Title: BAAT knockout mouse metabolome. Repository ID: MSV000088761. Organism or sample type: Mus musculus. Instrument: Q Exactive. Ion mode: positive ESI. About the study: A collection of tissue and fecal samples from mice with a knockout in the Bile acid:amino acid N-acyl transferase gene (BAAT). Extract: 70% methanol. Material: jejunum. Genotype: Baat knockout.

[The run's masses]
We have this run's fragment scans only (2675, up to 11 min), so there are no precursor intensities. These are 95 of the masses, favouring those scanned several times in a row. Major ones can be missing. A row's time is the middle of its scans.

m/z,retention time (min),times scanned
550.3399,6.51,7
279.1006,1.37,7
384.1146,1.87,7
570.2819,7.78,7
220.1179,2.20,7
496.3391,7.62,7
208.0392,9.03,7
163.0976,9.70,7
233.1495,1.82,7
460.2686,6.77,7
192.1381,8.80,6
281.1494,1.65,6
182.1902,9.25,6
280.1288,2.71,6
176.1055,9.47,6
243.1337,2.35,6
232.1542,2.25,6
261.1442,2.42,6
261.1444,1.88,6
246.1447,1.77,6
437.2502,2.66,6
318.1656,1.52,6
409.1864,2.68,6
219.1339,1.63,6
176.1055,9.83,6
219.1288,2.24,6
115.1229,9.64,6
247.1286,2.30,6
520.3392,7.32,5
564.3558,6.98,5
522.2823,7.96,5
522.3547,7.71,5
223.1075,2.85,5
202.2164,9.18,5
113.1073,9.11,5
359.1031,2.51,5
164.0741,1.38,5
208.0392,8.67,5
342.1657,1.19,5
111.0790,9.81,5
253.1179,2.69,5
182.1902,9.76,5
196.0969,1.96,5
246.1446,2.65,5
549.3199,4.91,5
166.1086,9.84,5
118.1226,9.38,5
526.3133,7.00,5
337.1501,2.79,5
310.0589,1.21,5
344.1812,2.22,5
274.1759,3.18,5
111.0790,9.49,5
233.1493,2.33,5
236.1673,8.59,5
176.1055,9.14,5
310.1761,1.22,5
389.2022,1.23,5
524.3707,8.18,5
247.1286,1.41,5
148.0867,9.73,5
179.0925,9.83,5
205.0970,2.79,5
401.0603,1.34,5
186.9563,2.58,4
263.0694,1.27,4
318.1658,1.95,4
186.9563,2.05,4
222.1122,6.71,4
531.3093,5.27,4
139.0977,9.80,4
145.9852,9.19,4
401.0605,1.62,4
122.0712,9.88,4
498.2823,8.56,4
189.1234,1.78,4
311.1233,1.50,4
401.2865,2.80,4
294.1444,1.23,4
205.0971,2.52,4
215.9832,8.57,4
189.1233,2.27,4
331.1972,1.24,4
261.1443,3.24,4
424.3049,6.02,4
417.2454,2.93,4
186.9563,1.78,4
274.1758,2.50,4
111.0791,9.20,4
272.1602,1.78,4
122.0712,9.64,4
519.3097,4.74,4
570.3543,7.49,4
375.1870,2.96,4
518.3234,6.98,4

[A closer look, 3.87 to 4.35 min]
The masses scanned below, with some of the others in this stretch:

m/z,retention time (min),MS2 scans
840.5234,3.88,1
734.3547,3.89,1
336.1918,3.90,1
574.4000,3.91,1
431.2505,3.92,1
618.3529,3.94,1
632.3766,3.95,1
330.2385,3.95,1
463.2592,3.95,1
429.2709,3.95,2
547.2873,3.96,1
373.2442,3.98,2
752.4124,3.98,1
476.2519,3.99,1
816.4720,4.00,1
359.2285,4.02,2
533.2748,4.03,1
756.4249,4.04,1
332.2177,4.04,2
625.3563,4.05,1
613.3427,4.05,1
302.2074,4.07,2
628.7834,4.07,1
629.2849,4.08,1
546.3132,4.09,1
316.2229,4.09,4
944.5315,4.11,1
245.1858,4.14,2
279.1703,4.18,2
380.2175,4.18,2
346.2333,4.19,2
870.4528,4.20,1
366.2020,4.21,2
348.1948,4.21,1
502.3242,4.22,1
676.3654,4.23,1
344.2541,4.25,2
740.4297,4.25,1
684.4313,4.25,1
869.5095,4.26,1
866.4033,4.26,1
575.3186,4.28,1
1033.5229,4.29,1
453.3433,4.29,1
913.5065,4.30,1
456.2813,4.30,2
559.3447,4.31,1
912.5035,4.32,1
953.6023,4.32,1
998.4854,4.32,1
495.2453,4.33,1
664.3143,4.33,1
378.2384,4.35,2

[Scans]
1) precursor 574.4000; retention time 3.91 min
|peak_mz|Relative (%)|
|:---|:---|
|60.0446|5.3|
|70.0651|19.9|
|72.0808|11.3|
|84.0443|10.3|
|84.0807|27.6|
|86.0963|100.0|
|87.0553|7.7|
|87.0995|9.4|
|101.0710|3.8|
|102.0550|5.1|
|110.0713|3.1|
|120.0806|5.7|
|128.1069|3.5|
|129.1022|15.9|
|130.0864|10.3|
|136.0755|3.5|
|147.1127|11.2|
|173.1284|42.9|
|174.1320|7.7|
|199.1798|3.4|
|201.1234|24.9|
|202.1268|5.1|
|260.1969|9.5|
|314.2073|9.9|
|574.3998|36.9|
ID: C27H53N6O7+; most likely C27H52N6O7 as [M+H]+. No structure assigned. What was isolated is the M+1 isotope of that ion.

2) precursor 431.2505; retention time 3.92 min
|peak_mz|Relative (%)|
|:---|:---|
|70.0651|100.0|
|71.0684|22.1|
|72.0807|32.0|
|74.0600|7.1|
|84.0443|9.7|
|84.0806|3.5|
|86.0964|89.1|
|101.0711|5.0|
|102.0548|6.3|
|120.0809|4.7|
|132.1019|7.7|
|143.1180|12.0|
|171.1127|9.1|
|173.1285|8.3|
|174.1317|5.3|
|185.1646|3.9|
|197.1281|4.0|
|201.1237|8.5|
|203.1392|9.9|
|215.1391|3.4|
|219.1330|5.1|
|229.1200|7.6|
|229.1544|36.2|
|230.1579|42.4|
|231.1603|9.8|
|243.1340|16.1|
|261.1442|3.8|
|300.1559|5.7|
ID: C19H35N4O7+; most likely C19H34N4O7 as [M+H]+. No structure assigned.
Annotated peaks:
- 300.1559 C13H22N3O5+
- 243.1340 C11H19N2O4+
- 229.1544 C11H21N2O3+
- 219.1330 C9H19N2O4+
- 203.1392 C9H19N2O3+
- 201.1237 C9H17N2O3+
- 173.1285 C8H17N2O2+
- 171.1127 C8H15N2O2+
- 143.1180 C7H15N2O+
- 132.1019 C6H14NO2+
- 120.0809 C8H10N+
- 102.0548 C4H8NO2+
- 101.0711 C4H9N2O+
- 86.0964 C5H12N+
- 84.0443 C4H6NO+
- 74.0600 C3H8NO+
- 72.0807 C4H10N+
- 70.0651 C4H8N+

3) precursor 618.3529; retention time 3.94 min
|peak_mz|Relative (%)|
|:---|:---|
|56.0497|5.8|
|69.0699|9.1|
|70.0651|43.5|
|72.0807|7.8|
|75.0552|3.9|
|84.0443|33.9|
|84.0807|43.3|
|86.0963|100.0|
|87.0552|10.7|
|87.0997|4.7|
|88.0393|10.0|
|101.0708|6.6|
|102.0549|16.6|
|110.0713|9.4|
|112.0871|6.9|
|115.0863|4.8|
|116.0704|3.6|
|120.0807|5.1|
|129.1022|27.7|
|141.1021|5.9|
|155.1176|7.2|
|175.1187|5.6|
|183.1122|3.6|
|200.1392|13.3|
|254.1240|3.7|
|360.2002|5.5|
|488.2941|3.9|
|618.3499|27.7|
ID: Fragments with one fitting formula: 155.1176 C8H15N2O+, 141.1021 C7H13N2O+, 129.1022 C6H13N2O+, 120.0807 C8H10N+, 112.0871 C5H10N3+, 110.0713 C5H8N3+, 102.0549 C4H8NO2+, 101.0708 C4H9N2O+, 88.0393 C3H6NO2+, 87.0552 C3H7N2O+, 86.0963 C5H12N+, 84.0807 C5H10N+, 84.0443 C4H6NO+, 72.0807 C4H10N+, 70.0651 C4H8N+, 69.0699 C5H9+, 56.0497 C3H6N+. Commonly read as 86.0963 (leucine or isoleucine immonium), 84.0807 (lysine or pipecolate immonium), 84.0443 (glutamate or glutamine fragment), though other structures fit. Formula candidates: C36H48N3O6+ 0.29.

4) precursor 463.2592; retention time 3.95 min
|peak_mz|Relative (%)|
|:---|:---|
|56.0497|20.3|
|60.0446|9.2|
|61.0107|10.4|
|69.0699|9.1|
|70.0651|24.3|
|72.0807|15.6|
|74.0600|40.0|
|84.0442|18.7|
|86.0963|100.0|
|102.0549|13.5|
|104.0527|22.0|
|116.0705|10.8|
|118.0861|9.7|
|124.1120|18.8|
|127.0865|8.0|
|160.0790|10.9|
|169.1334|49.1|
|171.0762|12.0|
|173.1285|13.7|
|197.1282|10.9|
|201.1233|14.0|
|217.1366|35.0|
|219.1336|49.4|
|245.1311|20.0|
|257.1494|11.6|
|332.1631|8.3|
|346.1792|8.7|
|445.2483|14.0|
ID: C20H39N4O6S+; most likely C20H38N4O6S as [M+H]+. No structure assigned. Class: Carboxylic acids and derivatives.
Chance of each structure for C20H38N4O6S [M+H]+:
- CCC(C)C(N)C(=O)NC(CCSC)C(=O)NC(C(=O)NC(C(=O)O)C(C)C)C(C)O (in silico): 0.09
- CSCCC(NC(=O)C(N)CC(C)C)C(=O)NC(C(=O)NC(C(=O)O)C(C)C)C(C)O (in silico): 0.03
- other: 0.88
Annotated peaks:
- 445.2483 C20H37N4O5S+ (loss of H2O)
- 346.1792 C15H28N3O4S+
- 332.1631 C14H26N3O4S+
- 257.1494 C12H21N2O4+
- 245.1311 C11H21N2O2S+
- 219.1336 C9H19N2O4+
- 217.1366 C10H21N2OS+
- 201.1233 C9H17N2O3+
- 197.1282 C10H17N2O2+
- 173.1285 C8H17N2O2+
- 171.0762 C7H11N2O3+
- 169.1334 C9H17N2O+
- 160.0790 C7H14NOS+
- 127.0865 C6H11N2O+
- 124.1120 C8H14N+
- 118.0861 C5H12NO2+
- 116.0705 C5H10NO2+
- 104.0527 C4H10NS+
- 102.0549 C4H8NO2+
- 86.0963 C5H12N+
- 84.0442 C4H6NO+
- 74.0600 C3H8NO+
- 72.0807 C4H10N+
- 70.0651 C4H8N+
- 69.0699 C5H9+
- 61.0107 C2H5S+
- 60.0446 C2H6NO+
- 56.0497 C3H6N+

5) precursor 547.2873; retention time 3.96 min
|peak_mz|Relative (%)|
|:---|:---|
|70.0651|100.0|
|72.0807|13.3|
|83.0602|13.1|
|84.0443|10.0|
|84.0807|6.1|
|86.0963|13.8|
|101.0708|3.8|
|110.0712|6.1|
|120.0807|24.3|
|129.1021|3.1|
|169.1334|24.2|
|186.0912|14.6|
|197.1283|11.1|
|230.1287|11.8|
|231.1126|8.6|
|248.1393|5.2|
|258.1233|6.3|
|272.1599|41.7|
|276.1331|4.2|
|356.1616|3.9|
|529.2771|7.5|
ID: C26H39N6O7+; most likely C26H38N6O7 as [M+H]+. No structure assigned.
Chance of each structure for C26H38N6O7 [M+H]+:
- CC(C)C(NC(=O)C1CCCN1C(=O)C(Cc1ccccc1)NC(=O)C(N)CCC(N)=O)C(=O)NCC(=O)O (in silico): 0.22
- other: 0.78
Annotated peaks:
- 529.2771 C26H37N6O6+ (loss of H2O)
- 276.1331 C14H18N3O3+
- 272.1599 C12H22N3O4+
- 258.1233 C14H16N3O2+
- 248.1393 C13H18N3O2+
- 231.1126 C13H15N2O2+
- 230.1287 C13H16N3O+
- 197.1283 C10H17N2O2+
- 186.0912 C12H12NO+
- 169.1334 C9H17N2O+
- 120.0807 C8H10N+
- 110.0712 C5H8N3+
- 86.0963 C5H12N+
- 84.0807 C5H10N+
- 84.0443 C4H6NO+
- 83.0602 C4H7N2+
- 72.0807 C4H10N+
- 70.0651 C4H8N+

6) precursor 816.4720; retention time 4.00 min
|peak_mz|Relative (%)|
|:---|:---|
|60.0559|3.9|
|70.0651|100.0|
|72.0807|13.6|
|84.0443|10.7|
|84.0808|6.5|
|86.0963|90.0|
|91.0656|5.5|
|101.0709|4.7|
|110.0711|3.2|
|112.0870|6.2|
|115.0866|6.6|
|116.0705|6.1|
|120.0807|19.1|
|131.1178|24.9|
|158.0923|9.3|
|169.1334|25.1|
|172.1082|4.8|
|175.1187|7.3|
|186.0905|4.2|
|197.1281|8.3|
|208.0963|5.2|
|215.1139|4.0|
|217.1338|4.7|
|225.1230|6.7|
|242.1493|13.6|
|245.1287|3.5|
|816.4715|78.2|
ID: Best ion formula, uncertain: C38H62N11O9+. Class: Polypeptides.
Annotated peaks:
- 816.4715 C38H62N11O9+ precursor
- 242.1493 C11H20N3O3+
- 225.1230 C11H17N2O3+
- 217.1338 C13H17N2O+
- 215.1139 C8H15N4O3+
- 208.0963 C11H14NO3+
- 197.1281 C10H17N2O2+
- 186.0905 C12H12NO+
- 175.1187 C6H15N4O2+
- 172.1082 C7H14N3O2+
- 169.1334 C9H17N2O+
- 158.0923 C6H12N3O2+
- 131.1178 C6H15N2O+
- 120.0807 C8H10N+
- 116.0705 C5H10NO2+
- 115.0866 C5H11N2O+
- 112.0870 C5H10N3+
- 101.0709 C4H9N2O+
- 86.0963 C5H12N+
- 84.0808 C5H10N+
- 84.0443 C4H6NO+
- 72.0807 C4H10N+
- 70.0651 C4H8N+

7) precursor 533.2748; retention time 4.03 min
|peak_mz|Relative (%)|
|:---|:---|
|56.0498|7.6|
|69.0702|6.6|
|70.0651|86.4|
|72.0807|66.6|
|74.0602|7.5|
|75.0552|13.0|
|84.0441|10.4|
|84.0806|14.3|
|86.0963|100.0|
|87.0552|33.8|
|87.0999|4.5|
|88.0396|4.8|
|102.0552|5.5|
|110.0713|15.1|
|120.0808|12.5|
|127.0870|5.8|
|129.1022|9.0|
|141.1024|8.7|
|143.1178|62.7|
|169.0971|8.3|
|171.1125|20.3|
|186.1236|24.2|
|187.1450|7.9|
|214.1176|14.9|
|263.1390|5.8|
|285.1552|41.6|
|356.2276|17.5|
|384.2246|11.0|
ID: C22H41N6O7S+; most likely C22H40N6O7S as [M+H]+. No structure assigned. This scan alone may not settle the call.
Chance of each structure for C22H40N6O7S [M+H]+:
- CCC(C)C(NC(=O)C(CC(N)=O)NC(=O)C(CCSC)NC(=O)CN)C(=O)NC(C(=O)O)C(C)C (in silico): 0.13
- other: 0.87
Annotated peaks:
- 384.2246 C17H30N5O5+
- 356.2276 C16H30N5O4+
- 285.1552 C12H21N4O4+
- 263.1390 C14H19N2O3+
- 214.1176 C9H16N3O3+
- 186.1236 C8H16N3O2+
- 171.1125 C8H15N2O2+
- 169.0971 C8H13N2O2+
- 143.1178 C7H15N2O+
- 141.1024 C7H13N2O+
- 129.1022 C6H13N2O+
- 127.0870 C6H11N2O+
- 120.0808 C8H10N+
- 110.0713 C5H8N3+
- 102.0552 C4H8NO2+
- 88.0396 C3H6NO2+
- 87.0552 C3H7N2O+
- 86.0963 C5H12N+
- 84.0806 C5H10N+
- 84.0441 C4H6NO+
- 75.0552 C2H7N2O+
- 74.0602 C3H8NO+
- 72.0807 C4H10N+
- 70.0651 C4H8N+
- 69.0702 C5H9+
- 56.0498 C3H6N+

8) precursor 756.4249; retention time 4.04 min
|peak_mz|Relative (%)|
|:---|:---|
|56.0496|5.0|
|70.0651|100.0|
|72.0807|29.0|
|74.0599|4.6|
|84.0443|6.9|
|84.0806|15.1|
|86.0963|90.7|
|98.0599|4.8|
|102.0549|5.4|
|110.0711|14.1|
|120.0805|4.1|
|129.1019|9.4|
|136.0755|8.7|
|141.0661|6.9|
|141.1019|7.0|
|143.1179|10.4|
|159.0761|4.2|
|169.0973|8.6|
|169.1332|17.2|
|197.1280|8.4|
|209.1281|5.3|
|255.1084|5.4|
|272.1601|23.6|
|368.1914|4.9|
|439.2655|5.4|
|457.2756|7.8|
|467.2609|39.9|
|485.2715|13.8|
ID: Fragments with one fitting formula: 169.1332 C9H17N2O+, 169.0973 C8H13N2O2+, 143.1179 C7H15N2O+, 141.1019 C7H13N2O+, 141.0661 C6H9N2O2+, 136.0755 C8H10NO+, 129.1019 C6H13N2O+, 110.0711 C5H8N3+, 102.0549 C4H8NO2+, 86.0963 C5H12N+, 84.0806 C5H10N+, 84.0443 C4H6NO+, 72.0807 C4H10N+, 70.0651 C4H8N+. Commonly read as 86.0963 (leucine or isoleucine immonium), 84.0806 (lysine or pipecolate immonium), 70.0651 (proline immonium), though other structures fit.

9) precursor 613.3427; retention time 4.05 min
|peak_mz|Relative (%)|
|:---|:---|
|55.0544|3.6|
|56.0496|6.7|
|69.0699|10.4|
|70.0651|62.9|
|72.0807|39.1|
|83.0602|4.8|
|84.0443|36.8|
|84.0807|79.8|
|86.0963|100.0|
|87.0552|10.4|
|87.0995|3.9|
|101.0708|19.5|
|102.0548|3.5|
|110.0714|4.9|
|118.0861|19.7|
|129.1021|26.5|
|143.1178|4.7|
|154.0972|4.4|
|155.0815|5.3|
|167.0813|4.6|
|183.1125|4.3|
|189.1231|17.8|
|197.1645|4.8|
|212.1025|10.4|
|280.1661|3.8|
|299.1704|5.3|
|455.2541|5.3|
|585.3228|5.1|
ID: Fragments with one fitting formula: 155.0815 C7H11N2O2+, 129.1021 C6H13N2O+, 118.0861 C5H12NO2+, 101.0708 C4H9N2O+, 87.0552 C3H7N2O+, 86.0963 C5H12N+, 84.0807 C5H10N+, 84.0443 C4H6NO+, 72.0807 C4H10N+, 70.0651 C4H8N+, 69.0699 C5H9+, 56.0496 C3H6N+. Commonly read as 86.0963 (leucine or isoleucine immonium), 84.0807 (lysine or pipecolate immonium), 84.0443 (glutamate or glutamine fragment), though other structures fit.

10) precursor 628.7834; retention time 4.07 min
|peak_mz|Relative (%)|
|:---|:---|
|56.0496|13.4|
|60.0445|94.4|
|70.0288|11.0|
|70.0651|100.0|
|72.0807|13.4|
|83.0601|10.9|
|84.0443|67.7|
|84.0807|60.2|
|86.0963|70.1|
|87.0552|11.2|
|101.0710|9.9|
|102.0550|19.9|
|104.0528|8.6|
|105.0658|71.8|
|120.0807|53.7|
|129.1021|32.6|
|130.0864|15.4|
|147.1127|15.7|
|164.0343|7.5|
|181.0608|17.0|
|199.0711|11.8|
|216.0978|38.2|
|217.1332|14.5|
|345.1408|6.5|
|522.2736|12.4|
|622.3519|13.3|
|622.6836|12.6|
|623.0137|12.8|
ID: Fragments with one fitting formula: 147.1127 C6H15N2O2+, 130.0864 C6H12NO2+, 129.1021 C6H13N2O+, 120.0807 C8H10N+, 105.0658 C3H9N2O2+, 102.0550 C4H8NO2+, 101.0710 C4H9N2O+, 87.0552 C3H7N2O+, 86.0963 C5H12N+, 84.0807 C5H10N+, 84.0443 C4H6NO+, 83.0601 C4H7N2+, 72.0807 C4H10N+, 70.0651 C4H8N+, 70.0288 C3H4NO+, 60.0445 C2H6NO+, 56.0496 C3H6N+. Commonly read as 120.0807 (phenylalanine immonium), 86.0963 (leucine or isoleucine immonium), 84.0807 (lysine or pipecolate immonium), though other structures fit.

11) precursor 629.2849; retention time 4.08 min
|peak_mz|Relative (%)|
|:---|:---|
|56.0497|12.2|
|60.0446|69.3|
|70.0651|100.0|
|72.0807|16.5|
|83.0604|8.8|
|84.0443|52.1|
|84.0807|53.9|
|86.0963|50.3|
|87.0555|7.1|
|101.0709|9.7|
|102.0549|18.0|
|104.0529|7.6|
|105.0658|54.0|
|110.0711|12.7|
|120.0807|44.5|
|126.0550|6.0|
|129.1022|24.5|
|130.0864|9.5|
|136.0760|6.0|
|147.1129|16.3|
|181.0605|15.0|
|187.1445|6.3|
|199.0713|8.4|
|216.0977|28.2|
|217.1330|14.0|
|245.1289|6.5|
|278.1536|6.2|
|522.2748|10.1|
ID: Fragments with one fitting formula: 147.1129 C6H15N2O2+, 136.0760 C8H10NO+, 130.0864 C6H12NO2+, 129.1022 C6H13N2O+, 126.0550 C6H8NO2+, 120.0807 C8H10N+, 110.0711 C5H8N3+, 105.0658 C3H9N2O2+, 102.0549 C4H8NO2+, 101.0709 C4H9N2O+, 87.0555 C3H7N2O+, 86.0963 C5H12N+, 84.0807 C5H10N+, 84.0443 C4H6NO+, 83.0604 C4H7N2+, 72.0807 C4H10N+, 70.0651 C4H8N+, 60.0446 C2H6NO+, 56.0497 C3H6N+. Commonly read as 120.0807 (phenylalanine immonium), 86.0963 (leucine or isoleucine immonium), 84.0807 (lysine or pipecolate immonium), though other structures fit. Formula candidates: C24H45N4O15+ 0.18.

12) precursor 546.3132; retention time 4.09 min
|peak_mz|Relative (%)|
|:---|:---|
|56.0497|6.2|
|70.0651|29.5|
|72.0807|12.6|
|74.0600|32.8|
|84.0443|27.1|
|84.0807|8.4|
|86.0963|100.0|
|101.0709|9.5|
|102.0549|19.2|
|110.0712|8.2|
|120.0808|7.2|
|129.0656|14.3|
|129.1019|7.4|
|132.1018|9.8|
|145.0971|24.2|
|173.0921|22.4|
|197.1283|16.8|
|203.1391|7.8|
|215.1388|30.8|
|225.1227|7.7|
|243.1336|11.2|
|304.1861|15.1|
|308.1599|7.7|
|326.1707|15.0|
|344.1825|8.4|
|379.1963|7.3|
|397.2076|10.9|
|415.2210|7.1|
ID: C24H44N5O9+; most likely C24H43N5O9 as [M+H]+. No structure assigned. Class: Carboxylic acids and derivatives.
Annotated peaks:
- 397.2076 C18H29N4O6+
- 379.1963 C17H31O9+
- 326.1707 C15H24N3O5+
- 308.1599 C15H22N3O4+
- 304.1861 C13H26N3O5+
- 243.1336 C11H19N2O4+
- 225.1227 C11H17N2O3+
- 215.1388 C10H19N2O3+
- 203.1391 C9H19N2O3+
- 197.1283 C10H17N2O2+
- 173.0921 C7H13N2O3+
- 145.0971 C6H13N2O2+
- 132.1018 C6H14NO2+
- 129.1019 C6H13N2O+
- 129.0656 C5H9N2O2+
- 120.0808 C8H10N+
- 110.0712 C5H8N3+
- 102.0549 C4H8NO2+
- 101.0709 C4H9N2O+
- 86.0963 C5H12N+
- 84.0807 C5H10N+
- 84.0443 C4H6NO+
- 74.0600 C3H8NO+
- 72.0807 C4H10N+
- 70.0651 C4H8N+
- 56.0497 C3H6N+

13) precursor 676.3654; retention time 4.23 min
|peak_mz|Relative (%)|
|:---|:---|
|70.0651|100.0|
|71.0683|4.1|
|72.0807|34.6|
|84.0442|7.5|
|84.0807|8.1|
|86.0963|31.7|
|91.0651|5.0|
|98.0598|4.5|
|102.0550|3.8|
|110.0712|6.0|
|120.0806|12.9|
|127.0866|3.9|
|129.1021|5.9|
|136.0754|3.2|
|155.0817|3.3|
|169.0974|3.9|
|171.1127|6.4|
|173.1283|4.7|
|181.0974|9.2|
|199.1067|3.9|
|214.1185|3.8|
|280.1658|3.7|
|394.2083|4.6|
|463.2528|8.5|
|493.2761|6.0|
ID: C32H50N7O9+; most likely C32H49N7O9 as [M+H]+. No structure assigned. Class: Carboxylic acids and derivatives.
Annotated peaks:
- 493.2761 C23H37N6O6+
- 394.2083 C18H28N5O5+
- 181.0974 C9H13N2O2+
- 173.1283 C8H17N2O2+
- 171.1127 C8H15N2O2+
- 129.1021 C6H13N2O+
- 120.0806 C8H10N+
- 110.0712 C5H8N3+
- 98.0598 C5H8NO+
- 86.0963 C5H12N+
- 84.0807 C5H10N+
- 84.0442 C4H6NO+
- 72.0807 C4H10N+
- 70.0651 C4H8N+

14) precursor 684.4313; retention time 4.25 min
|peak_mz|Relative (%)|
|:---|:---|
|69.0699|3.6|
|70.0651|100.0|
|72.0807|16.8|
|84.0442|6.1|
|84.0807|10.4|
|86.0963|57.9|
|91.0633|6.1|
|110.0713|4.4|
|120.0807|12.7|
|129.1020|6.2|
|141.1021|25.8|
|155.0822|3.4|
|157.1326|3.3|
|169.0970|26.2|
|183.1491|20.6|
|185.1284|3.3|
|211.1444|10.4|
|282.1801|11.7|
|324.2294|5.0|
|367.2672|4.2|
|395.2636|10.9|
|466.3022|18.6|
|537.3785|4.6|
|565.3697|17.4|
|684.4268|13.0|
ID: Best ion formula, uncertain: C32H58N7O9+.
Annotated peaks:
- 684.4268 C32H58N7O9+ precursor
- 565.3697 C28H49N6O6+
- 282.1801 C14H24N3O3+
- 211.1444 C11H19N2O2+
- 183.1491 C10H19N2O+
- 169.0970 C8H13N2O2+
- 141.1021 C7H13N2O+
- 129.1020 C6H13N2O+
- 120.0807 C8H10N+
- 110.0713 C5H8N3+
- 86.0963 C5H12N+
- 84.0807 C5H10N+
- 84.0442 C4H6NO+
- 72.0807 C4H10N+
- 70.0651 C4H8N+

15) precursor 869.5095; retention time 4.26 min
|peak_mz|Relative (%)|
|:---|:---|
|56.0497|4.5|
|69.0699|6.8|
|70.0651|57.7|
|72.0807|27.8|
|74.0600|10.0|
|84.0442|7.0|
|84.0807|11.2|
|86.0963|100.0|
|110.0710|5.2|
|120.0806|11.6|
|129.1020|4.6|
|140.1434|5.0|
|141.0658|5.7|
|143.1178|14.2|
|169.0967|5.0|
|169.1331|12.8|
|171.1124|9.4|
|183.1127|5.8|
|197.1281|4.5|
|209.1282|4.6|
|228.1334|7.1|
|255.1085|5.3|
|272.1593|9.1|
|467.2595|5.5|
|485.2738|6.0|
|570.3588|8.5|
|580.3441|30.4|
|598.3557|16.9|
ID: Fragments with one fitting formula: 171.1124 C8H15N2O2+, 169.1331 C9H17N2O+, 169.0967 C8H13N2O2+, 143.1178 C7H15N2O+, 141.0658 C6H9N2O2+, 140.1434 C9H18N+, 120.0806 C8H10N+, 110.0710 C5H8N3+, 86.0963 C5H12N+, 84.0807 C5H10N+, 84.0442 C4H6NO+, 74.0600 C3H8NO+, 72.0807 C4H10N+, 70.0651 C4H8N+, 69.0699 C5H9+. Commonly read as 86.0963 (leucine or isoleucine immonium), 70.0651 (proline immonium), though other structures fit.

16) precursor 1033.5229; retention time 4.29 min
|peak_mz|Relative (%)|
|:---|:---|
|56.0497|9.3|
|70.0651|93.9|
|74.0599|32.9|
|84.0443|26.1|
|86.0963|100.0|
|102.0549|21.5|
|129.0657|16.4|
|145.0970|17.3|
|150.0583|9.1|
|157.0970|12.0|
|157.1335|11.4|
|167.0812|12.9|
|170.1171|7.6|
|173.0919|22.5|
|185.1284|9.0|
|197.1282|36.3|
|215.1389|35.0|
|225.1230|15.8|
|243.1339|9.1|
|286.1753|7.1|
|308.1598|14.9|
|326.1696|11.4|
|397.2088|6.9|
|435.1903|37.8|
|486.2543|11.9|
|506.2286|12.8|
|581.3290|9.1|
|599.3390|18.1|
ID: Best ion formula, uncertain: C47H73N10O16+. This scan alone may not settle the call.
Annotated peaks:
- 308.1598 C15H22N3O4+
- 286.1753 C13H24N3O4+
- 243.1339 C11H19N2O4+
- 225.1230 C11H17N2O3+
- 215.1389 C10H19N2O3+
- 197.1282 C10H17N2O2+
- 185.1284 C9H17N2O2+
- 173.0919 C7H13N2O3+
- 170.1171 C9H16NO2+
- 167.0812 C8H11N2O2+
- 157.1335 C8H17N2O+
- 157.0970 C7H13N2O2+
- 145.0970 C6H13N2O2+
- 129.0657 C5H9N2O2+
- 102.0549 C4H8NO2+
- 86.0963 C5H12N+
- 84.0443 C4H6NO+
- 74.0599 C3H8NO+
- 70.0651 C4H8N+
- 56.0497 C3H6N+

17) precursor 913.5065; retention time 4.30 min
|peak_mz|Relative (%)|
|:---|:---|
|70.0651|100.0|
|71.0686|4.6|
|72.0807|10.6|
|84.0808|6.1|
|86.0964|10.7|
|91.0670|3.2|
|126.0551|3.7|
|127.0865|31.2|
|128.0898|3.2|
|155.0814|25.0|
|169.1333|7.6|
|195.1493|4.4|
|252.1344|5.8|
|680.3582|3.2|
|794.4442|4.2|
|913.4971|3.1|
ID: Fragments with one fitting formula: 169.1333 C9H17N2O+, 155.0814 C7H11N2O2+, 127.0865 C6H11N2O+, 86.0964 C5H12N+, 84.0808 C5H10N+, 72.0807 C4H10N+, 70.0651 C4H8N+. Commonly read as 70.0651 (proline immonium), though other structures fit.

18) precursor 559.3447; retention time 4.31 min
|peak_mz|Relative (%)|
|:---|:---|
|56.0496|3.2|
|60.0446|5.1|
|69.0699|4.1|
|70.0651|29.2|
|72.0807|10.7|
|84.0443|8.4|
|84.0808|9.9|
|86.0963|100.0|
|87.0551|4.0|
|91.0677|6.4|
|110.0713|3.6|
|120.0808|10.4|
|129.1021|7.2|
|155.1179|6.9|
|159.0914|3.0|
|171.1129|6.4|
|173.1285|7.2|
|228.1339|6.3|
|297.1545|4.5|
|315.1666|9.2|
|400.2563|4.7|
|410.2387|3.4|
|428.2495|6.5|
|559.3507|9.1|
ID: C25H47N6O8+; most likely C25H46N6O8 as [M+H]+. No structure assigned.
Annotated peaks:
- 559.3507 C25H47N6O8+ precursor
- 428.2495 C19H34N5O6+
- 315.1666 C13H23N4O5+
- 228.1339 C10H18N3O3+
- 173.1285 C8H17N2O2+
- 171.1129 C8H15N2O2+
- 155.1179 C8H15N2O+
- 129.1021 C6H13N2O+
- 120.0808 C8H10N+
- 87.0551 C3H7N2O+
- 86.0963 C5H12N+
- 84.0808 C5H10N+
- 84.0443 C4H6NO+
- 72.0807 C4H10N+
- 70.0651 C4H8N+
- 69.0699 C5H9+
- 60.0446 C2H6NO+

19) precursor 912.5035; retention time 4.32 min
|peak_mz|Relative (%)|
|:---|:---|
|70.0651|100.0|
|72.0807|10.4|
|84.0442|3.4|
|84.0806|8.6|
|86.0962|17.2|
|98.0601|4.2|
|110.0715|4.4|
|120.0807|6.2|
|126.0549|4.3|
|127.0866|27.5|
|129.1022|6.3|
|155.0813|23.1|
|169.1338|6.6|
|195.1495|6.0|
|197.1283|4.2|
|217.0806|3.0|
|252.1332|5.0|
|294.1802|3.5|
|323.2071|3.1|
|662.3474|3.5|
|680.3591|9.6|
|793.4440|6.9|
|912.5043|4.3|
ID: Fragments with one fitting formula: 169.1338 C9H17N2O+, 155.0813 C7H11N2O2+, 129.1022 C6H13N2O+, 127.0866 C6H11N2O+, 120.0807 C8H10N+, 86.0962 C5H12N+, 84.0806 C5H10N+, 72.0807 C4H10N+, 70.0651 C4H8N+. Commonly read as 86.0962 (leucine or isoleucine immonium), 70.0651 (proline immonium), though other structures fit.

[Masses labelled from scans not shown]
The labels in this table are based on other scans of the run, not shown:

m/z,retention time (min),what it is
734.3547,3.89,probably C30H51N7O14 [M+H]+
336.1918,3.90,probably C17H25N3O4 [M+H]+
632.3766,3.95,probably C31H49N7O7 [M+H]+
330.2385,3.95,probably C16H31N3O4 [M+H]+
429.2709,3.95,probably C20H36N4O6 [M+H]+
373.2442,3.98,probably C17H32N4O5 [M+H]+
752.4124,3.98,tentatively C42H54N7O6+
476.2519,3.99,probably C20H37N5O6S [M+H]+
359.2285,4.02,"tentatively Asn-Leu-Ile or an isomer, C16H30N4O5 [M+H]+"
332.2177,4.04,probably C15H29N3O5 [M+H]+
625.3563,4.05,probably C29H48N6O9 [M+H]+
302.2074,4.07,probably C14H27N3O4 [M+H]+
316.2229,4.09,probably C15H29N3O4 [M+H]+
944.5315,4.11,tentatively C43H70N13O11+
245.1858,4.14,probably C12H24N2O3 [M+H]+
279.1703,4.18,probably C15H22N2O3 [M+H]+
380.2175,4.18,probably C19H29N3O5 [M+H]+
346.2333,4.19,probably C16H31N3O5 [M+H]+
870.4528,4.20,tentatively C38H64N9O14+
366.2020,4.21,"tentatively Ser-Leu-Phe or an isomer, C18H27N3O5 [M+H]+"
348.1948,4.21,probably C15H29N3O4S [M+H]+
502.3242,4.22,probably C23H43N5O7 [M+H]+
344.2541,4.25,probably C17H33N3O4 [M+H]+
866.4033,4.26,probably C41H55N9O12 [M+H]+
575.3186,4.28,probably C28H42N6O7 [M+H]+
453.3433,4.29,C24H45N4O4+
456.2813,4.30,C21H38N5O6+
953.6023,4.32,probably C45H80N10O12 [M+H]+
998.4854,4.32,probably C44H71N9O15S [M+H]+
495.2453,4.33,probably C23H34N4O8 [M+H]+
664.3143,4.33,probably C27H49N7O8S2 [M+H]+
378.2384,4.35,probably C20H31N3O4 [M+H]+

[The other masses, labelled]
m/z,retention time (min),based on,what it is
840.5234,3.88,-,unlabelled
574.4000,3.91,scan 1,perhaps an isotope peak of C27H53N6O7+
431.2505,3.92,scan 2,probably C19H34N4O7 [M+H]+
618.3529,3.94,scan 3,unlabelled
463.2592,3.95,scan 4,probably C20H38N4O6S [M+H]+
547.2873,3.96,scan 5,probably C26H38N6O7 [M+H]+
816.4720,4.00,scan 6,tentatively C38H62N11O9+
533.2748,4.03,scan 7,probably C22H40N6O7S [M+H]+
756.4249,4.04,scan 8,unlabelled
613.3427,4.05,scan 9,unlabelled
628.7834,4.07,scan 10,unlabelled
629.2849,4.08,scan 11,unlabelled
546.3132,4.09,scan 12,probably C24H43N5O9 [M+H]+
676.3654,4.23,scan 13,probably C32H49N7O9 [M+H]+
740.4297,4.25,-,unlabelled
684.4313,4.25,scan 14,tentatively C32H58N7O9+
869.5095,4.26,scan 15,unlabelled
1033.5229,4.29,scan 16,tentatively C47H73N10O16+
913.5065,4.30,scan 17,unlabelled
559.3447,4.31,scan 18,probably C25H46N6O8 [M+H]+
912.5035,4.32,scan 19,unlabelled